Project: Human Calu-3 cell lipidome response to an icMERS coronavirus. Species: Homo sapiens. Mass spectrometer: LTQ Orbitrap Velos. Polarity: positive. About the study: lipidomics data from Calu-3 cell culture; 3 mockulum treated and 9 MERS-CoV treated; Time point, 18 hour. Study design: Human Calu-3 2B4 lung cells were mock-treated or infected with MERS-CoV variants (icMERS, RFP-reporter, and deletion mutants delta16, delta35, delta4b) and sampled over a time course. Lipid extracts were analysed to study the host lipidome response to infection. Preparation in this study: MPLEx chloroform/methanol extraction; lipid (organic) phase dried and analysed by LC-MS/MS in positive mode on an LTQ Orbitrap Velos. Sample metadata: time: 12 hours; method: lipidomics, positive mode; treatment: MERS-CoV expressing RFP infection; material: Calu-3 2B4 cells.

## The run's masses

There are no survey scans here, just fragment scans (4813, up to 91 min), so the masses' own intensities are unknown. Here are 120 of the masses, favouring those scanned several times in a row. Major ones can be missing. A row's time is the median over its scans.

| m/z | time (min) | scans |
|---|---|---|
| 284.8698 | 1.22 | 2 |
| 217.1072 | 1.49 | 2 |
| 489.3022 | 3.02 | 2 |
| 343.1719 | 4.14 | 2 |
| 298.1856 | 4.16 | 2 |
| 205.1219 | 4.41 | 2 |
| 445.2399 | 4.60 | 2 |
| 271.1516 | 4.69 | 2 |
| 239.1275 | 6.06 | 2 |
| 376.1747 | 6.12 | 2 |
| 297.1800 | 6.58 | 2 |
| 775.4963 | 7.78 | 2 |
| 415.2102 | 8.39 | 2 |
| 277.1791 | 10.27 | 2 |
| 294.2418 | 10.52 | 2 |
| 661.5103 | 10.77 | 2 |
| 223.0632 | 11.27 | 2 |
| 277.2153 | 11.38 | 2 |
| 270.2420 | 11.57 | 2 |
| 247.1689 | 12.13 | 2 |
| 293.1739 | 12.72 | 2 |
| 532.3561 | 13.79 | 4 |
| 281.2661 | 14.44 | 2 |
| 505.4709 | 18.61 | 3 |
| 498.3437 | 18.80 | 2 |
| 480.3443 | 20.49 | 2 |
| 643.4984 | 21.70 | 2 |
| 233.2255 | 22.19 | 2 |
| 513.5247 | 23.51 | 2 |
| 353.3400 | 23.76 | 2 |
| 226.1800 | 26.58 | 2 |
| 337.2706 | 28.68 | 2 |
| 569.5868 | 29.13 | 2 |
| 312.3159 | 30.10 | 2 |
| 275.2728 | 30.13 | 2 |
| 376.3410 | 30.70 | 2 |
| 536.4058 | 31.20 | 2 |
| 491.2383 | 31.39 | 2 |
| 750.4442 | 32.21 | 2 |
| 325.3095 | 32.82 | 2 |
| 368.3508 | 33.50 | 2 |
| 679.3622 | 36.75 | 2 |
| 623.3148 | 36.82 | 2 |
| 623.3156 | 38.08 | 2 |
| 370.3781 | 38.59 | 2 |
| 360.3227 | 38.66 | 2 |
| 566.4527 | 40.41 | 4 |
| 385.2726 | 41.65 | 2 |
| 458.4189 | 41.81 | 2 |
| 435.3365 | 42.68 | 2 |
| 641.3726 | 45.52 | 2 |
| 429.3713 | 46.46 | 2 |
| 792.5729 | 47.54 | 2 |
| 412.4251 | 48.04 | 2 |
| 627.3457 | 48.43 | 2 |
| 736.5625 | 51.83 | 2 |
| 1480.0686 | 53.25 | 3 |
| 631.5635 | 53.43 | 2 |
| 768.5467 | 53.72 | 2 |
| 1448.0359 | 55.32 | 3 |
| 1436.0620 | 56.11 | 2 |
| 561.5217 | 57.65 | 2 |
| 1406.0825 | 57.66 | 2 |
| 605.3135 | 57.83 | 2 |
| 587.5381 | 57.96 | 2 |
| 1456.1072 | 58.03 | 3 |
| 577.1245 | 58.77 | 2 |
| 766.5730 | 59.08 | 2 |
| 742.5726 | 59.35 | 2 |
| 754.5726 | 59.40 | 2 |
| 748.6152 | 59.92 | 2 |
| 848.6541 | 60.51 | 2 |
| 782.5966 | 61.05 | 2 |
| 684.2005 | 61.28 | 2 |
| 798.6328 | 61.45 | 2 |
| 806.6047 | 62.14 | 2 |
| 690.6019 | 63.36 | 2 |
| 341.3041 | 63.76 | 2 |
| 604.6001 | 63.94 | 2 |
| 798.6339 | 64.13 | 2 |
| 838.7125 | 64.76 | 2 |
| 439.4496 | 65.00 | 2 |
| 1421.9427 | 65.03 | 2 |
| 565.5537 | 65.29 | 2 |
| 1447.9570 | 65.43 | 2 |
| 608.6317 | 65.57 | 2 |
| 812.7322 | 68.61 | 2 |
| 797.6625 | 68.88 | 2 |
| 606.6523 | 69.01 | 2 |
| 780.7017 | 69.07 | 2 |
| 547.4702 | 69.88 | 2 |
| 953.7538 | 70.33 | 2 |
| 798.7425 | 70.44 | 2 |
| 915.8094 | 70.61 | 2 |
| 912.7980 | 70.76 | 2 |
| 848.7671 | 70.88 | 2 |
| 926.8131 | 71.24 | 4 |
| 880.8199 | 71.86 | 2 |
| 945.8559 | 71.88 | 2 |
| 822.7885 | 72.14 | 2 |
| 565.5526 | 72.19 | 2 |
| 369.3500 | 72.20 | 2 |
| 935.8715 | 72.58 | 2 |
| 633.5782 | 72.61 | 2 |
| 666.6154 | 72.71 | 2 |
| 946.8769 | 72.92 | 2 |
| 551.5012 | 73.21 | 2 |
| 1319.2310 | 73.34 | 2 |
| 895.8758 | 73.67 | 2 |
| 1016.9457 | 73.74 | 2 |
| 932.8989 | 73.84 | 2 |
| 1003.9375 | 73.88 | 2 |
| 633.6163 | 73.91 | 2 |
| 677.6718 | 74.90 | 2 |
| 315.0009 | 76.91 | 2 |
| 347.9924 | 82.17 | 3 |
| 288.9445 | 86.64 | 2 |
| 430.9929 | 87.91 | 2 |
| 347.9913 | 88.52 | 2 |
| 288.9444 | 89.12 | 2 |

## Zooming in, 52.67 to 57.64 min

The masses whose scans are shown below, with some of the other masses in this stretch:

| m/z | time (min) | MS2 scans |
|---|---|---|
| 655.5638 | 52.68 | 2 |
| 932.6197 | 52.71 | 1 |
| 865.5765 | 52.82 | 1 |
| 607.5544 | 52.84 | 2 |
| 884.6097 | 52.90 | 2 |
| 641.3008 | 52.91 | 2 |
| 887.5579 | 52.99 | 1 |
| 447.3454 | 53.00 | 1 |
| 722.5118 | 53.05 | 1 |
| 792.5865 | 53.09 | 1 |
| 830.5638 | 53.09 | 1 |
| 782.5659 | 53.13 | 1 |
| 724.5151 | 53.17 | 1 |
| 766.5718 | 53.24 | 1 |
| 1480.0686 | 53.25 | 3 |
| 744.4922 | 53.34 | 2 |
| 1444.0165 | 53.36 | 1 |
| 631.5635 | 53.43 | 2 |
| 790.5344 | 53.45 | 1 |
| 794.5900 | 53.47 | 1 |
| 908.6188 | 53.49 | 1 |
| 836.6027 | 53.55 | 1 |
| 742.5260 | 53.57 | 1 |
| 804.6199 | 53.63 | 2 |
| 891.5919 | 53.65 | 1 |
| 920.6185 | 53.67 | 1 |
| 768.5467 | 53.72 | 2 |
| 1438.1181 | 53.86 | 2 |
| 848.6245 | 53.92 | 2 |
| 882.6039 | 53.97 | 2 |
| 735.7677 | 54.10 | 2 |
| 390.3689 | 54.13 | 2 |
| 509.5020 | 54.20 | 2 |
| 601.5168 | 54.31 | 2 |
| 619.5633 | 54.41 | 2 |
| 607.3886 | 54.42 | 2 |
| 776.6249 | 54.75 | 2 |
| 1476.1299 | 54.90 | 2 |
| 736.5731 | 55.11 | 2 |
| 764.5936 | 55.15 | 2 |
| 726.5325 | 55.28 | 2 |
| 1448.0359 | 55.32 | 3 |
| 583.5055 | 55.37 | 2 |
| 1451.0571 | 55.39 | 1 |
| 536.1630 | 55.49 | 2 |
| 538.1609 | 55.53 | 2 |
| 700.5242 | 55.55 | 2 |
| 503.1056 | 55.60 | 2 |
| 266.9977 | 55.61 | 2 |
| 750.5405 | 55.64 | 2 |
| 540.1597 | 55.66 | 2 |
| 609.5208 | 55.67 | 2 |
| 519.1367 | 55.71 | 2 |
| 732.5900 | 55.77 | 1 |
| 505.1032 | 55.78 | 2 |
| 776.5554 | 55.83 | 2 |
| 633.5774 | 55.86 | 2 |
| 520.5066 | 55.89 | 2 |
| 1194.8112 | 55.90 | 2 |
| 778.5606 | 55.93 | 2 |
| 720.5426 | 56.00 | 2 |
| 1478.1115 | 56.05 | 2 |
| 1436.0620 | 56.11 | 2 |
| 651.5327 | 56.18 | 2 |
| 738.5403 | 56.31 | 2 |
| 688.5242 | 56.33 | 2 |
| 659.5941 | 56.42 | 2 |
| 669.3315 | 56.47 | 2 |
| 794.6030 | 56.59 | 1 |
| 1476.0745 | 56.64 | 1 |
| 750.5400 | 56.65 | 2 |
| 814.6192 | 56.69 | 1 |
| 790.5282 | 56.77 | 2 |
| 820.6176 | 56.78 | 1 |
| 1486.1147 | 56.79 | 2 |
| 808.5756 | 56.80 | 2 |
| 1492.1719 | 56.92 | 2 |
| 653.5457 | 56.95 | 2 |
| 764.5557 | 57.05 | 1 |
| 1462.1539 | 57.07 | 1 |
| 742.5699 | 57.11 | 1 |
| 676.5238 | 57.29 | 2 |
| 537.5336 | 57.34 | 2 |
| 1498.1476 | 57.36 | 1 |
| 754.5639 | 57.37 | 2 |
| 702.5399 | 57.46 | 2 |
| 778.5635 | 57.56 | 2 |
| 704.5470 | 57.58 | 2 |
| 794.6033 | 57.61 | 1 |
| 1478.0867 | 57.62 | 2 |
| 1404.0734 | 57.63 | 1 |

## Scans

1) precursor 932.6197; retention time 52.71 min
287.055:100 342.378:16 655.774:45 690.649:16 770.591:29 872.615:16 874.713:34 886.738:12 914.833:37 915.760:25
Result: Best ion formula, uncertain: C49H91NO13P+. This scan alone may not settle the call.

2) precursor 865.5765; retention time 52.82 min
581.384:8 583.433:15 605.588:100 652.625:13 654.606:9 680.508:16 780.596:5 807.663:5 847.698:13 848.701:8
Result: Tentatively the lipid PI 36:1 (C45H85O13P, [M+H]+). This ion alone may not settle the call.
Peak formulas, by exact mass: 605.588 = C40H77O3+ | 583.433 = C30H64O8P+ | 581.384 = C29H58O9P+

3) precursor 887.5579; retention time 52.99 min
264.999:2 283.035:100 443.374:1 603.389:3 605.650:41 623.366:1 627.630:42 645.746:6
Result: Likely the lipid PI 36:1 (C45H85O13P, [M+Na]+). This scan alone may not settle the call.
Peak formulas, by exact mass: 627.630 = C40H83O4+ | 283.035 = C10H13NaO6P+

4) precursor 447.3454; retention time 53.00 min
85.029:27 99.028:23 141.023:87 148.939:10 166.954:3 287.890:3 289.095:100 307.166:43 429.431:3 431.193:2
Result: Best ion formula, uncertain: C28H47O4+. This scan alone may not settle the call. Some main peaks are unassigned, so the spectrum may be mixed.

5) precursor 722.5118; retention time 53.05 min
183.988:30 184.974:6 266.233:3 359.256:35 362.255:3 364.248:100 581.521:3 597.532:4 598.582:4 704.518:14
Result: The ion is C41H73NO7P+. Likely class: Glycerophospholipids. This scan alone may not settle the call.
Peak formulas, by exact mass: 364.248 = C21H34NO4+

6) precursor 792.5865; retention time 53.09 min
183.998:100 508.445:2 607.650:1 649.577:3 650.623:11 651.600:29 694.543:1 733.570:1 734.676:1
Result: Best ion formula, uncertain: C46H83NO7P+. This scan alone may not settle the call. Some main peaks are unassigned, so the spectrum may be mixed.

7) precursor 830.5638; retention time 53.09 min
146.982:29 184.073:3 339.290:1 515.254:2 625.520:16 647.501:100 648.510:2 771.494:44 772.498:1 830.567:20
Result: C46H82NNaO8P+; most likely C46H82NO8P as [M+Na]+. No structure assigned. Likely class: Glycerophospholipids.
Peak formulas, by exact mass: 830.567 = precursor | 771.494 = C43H73NaO8P+ | 146.982 = C2H5NaO4P+

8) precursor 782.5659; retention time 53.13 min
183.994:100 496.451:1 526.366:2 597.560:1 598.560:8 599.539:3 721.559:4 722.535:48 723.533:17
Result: Tentatively the lipid PC 36:4 (C44H80NO8P, [M+H]+).
Peak formulas, by exact mass: 723.533 = C42H76O7P+

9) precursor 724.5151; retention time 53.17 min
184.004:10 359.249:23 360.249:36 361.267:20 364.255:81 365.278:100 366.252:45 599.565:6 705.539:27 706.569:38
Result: Best ion formula, uncertain: C41H73NO7P+. What was isolated is the M+2 isotope of that ion.

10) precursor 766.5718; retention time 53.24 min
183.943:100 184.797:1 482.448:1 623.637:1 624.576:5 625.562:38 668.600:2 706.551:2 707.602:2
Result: Best ion formula, uncertain: C44H81NO7P+. Some main peaks are unassigned, so the spectrum may be mixed.

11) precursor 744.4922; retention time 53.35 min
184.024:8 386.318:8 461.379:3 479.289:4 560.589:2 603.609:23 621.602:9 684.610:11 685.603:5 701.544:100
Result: The ion is C41H72NNaO7P+. This scan alone may not settle the call. Some main peaks are unassigned, so the spectrum may be mixed.

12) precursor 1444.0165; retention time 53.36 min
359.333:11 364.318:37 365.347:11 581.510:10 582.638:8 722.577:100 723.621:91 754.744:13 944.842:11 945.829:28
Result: Best ion formula, uncertain: C82H145N2O14P2+. This ion alone may not settle the call. Some main peaks are unassigned, so the spectrum may be mixed.

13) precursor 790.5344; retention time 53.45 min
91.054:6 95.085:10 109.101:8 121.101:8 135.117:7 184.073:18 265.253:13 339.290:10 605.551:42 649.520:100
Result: The ion is C45H77NO8P+. Likely class: Glycerophospholipids. This scan alone may not settle the call.
Peak formulas, by exact mass: 649.520 = C43H69O4+ | 605.551 = C39H73O4+ | 339.290 = C21H39O3+ | 265.253 = C18H33O+ | 184.073 = C5H15NO4P+ | 135.117 = C10H15+ | 121.101 = C9H13+ | 109.101 = C8H13+ | 95.085 = C7H11+ | 91.054 = C7H7+

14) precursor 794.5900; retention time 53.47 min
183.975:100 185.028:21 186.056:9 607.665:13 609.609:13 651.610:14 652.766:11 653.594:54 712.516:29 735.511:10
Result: Best ion formula, uncertain: C42H85NO10P+. This scan alone may not settle the call.

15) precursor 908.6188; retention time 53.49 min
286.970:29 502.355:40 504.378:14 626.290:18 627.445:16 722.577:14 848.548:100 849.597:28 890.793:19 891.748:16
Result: Best ion formula, uncertain: C47H91NO13P+. This scan alone may not settle the call.

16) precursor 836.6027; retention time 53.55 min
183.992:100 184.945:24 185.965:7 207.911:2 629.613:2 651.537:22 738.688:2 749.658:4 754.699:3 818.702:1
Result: Best ion formula, uncertain: C48H85NO8P+. What was isolated is the M+2 isotope of that ion.

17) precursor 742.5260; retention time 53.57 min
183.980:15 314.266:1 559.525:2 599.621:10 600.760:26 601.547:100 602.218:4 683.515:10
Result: Tentatively the lipid PE 36:4 (C41H74NO8P, [M+H]+). What was isolated is the M+2 isotope of that ion.

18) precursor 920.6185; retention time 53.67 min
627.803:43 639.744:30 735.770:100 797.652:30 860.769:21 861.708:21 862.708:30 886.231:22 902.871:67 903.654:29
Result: Best ion formula, uncertain: C48H91NO13P+. Some main peaks are unassigned, so the spectrum may be mixed.

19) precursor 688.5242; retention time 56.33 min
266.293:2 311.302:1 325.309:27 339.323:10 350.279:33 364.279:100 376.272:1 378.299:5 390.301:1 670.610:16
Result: The ion is C38H75NO7P+. This scan alone may not settle the call.

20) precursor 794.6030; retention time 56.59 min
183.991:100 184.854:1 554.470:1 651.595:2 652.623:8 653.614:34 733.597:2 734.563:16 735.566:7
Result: Best ion formula, uncertain: C46H85NO7P+. This scan alone may not settle the call.

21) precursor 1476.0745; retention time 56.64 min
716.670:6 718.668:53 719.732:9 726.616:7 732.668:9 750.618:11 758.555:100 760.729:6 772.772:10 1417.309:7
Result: Best ion formula, uncertain: C84H153N2O14P2+. This ion alone may not settle the call. Some main peaks are unassigned, so the spectrum may be mixed.

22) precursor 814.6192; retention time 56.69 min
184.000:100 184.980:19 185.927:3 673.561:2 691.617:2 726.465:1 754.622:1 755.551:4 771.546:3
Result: Best ion formula, uncertain: C46H87NO8P+. What was isolated is the M+2 isotope of that ion.

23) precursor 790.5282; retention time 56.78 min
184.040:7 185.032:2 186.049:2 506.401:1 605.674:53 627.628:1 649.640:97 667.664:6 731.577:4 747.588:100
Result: Best ion formula, uncertain: C43H78NNaO8P+. This scan alone may not settle the call. Some main peaks are unassigned, so the spectrum may be mixed.

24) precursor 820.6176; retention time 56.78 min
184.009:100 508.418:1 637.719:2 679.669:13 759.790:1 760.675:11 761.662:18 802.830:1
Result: Best ion formula, uncertain: C48H87NO7P+. This scan alone may not settle the call.

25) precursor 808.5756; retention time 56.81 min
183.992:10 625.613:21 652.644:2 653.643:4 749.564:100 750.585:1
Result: Best ion formula, uncertain: C44H84NNaO8P+. This scan alone may not settle the call.

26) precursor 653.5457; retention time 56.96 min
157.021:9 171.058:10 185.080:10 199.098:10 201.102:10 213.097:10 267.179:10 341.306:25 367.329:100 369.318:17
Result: The ion is C43H73O4+. This scan alone may not settle the call. Some main peaks are unassigned, so the spectrum may be mixed.

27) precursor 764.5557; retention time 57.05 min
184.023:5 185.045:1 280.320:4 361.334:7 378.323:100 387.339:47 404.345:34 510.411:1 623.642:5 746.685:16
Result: Best ion formula, uncertain: C44H79NO7P+. This scan alone may not settle the call.

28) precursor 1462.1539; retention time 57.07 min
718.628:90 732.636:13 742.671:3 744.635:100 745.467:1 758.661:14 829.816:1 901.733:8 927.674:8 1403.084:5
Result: The ion is C80H164N2NaO14P2+. This ion alone may not settle the call. Some main peaks are unassigned, so the spectrum may be mixed.

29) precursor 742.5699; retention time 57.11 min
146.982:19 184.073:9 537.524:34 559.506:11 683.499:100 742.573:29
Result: C40H82NNaO7P+; most likely C40H82NO7P as [M+Na]+. No structure assigned. Likely class: Glycerophospholipids.
Peak formulas, by exact mass: 742.573 = precursor | 683.499 = C37H73NaO7P+ | 537.524 = C35H69O3+ | 146.982 = C2H5NaO4P+

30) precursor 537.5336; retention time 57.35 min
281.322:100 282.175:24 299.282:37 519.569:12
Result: The ion is C34H69N2O2+. This scan alone may not settle the call.

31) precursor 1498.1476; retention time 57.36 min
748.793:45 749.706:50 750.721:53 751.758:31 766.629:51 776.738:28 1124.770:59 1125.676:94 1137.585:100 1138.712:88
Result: Best ion formula, uncertain: C82H164NO17P2+. What was isolated is the M+1 isotope of that ion.

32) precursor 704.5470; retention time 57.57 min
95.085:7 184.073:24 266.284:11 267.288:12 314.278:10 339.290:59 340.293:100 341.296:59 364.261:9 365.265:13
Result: Best ion formula, uncertain: C39H77NO7P+. What was isolated is the M+2 isotope of that ion.

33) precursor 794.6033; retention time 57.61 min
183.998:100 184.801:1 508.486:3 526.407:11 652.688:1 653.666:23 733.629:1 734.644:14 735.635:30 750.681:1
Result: Best ion formula, uncertain: C46H85NO7P+. This scan alone may not settle the call. Some main peaks are unassigned, so the spectrum may be mixed.

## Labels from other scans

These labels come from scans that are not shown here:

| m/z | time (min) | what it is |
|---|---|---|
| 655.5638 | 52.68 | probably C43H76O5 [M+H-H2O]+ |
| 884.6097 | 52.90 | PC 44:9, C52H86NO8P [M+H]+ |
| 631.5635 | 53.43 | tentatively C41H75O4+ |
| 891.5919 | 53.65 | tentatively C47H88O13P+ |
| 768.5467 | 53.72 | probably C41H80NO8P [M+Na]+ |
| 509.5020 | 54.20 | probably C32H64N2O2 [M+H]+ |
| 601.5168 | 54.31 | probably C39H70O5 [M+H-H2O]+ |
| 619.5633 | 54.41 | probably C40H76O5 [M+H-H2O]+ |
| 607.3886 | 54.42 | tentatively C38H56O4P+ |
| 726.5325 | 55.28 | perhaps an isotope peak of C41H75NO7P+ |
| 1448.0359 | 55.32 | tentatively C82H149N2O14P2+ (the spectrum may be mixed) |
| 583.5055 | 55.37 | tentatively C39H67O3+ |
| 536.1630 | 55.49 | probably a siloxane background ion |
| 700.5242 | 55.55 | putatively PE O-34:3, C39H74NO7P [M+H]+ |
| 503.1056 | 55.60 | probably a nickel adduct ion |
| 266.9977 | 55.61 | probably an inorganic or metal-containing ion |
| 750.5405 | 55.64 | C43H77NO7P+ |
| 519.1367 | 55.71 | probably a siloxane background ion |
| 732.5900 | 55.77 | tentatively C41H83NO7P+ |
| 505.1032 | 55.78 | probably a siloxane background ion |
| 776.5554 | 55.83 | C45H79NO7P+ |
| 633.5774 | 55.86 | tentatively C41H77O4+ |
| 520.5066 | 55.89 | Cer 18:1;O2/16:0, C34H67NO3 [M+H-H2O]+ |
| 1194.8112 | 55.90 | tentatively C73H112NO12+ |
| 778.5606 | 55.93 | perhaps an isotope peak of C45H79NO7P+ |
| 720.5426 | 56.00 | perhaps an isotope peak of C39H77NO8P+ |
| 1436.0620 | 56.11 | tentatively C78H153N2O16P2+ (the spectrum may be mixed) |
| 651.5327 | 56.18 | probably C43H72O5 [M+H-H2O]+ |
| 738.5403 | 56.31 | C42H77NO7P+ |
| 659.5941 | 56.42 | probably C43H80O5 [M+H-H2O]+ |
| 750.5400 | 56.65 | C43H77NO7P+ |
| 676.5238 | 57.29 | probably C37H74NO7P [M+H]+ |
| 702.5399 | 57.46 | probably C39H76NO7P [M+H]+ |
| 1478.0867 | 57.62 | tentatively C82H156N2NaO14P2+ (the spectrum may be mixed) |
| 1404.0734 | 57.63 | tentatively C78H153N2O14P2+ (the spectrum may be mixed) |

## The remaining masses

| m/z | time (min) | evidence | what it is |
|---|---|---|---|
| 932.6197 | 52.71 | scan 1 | tentatively C49H91NO13P+ |
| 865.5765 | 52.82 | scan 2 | tentatively PI 36:1, C45H85O13P [M+H]+ |
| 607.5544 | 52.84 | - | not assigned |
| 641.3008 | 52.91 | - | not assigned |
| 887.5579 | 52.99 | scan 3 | likely PI 36:1, C45H85O13P [M+Na]+ |
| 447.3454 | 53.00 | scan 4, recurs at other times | tentatively C28H47O4+ (the spectrum may be mixed) (perhaps background, or a peak's tail) |
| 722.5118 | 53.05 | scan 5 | probably C41H73NO7P+ |
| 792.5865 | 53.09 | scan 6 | tentatively C46H83NO7P+ (the spectrum may be mixed) |
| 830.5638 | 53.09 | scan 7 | probably C46H82NO8P [M+Na]+ |
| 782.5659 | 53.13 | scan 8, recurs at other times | tentatively PC 36:4, C44H80NO8P [M+H]+ (perhaps background, or a peak's tail) |
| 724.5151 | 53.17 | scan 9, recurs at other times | perhaps an isotope peak of C41H73NO7P+ (perhaps background, or a peak's tail) |
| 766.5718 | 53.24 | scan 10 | tentatively C44H81NO7P+ (the spectrum may be mixed) |
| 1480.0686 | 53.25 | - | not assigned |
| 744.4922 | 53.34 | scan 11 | probably C41H72NNaO7P+ (the spectrum may be mixed) |
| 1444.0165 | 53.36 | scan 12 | tentatively C82H145N2O14P2+ (the spectrum may be mixed) |
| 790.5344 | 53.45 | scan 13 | probably C45H77NO8P+ |
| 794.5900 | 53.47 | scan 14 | tentatively C42H85NO10P+ |
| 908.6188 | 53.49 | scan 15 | tentatively C47H91NO13P+ |
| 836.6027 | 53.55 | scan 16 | perhaps an isotope peak of C48H85NO8P+ |
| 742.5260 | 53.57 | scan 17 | perhaps an isotope peak of C41H75NO8P+ |
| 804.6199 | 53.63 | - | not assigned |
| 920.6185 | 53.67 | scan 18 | tentatively C48H91NO13P+ (the spectrum may be mixed) |
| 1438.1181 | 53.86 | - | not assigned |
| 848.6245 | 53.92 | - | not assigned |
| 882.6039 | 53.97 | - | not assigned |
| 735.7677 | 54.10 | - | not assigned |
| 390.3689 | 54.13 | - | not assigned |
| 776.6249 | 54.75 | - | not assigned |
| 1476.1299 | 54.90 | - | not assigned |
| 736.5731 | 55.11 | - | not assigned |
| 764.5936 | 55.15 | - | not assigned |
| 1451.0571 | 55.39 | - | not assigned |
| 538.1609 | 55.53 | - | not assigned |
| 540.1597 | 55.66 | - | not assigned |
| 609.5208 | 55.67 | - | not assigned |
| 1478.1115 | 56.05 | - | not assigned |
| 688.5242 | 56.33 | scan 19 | probably C38H75NO7P+ |
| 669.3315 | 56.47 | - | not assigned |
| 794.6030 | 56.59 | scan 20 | tentatively C46H85NO7P+ |
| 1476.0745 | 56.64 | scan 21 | tentatively C84H153N2O14P2+ (the spectrum may be mixed) |
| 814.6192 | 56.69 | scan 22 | perhaps an isotope peak of C46H87NO8P+ |
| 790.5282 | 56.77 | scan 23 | tentatively C43H78NNaO8P+ (the spectrum may be mixed) |
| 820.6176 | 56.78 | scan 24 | tentatively C48H87NO7P+ |
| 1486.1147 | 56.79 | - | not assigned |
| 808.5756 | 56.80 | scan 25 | tentatively C44H84NNaO8P+ |
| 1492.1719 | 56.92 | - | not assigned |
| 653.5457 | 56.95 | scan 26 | probably C43H73O4+ (the spectrum may be mixed) |
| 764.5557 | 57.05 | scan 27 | tentatively C44H79NO7P+ |
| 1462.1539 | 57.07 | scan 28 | probably C80H164N2NaO14P2+ (the spectrum may be mixed) |
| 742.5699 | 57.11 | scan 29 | probably C40H82NO7P [M+Na]+ |
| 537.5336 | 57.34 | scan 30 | probably C34H69N2O2+ |
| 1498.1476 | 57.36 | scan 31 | perhaps an isotope peak of C82H164NO17P2+ |
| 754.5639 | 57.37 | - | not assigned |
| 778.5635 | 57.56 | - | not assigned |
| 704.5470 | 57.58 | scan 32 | perhaps an isotope peak of C39H77NO7P+ |
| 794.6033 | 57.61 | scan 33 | tentatively C46H85NO7P+ (the spectrum may be mixed) |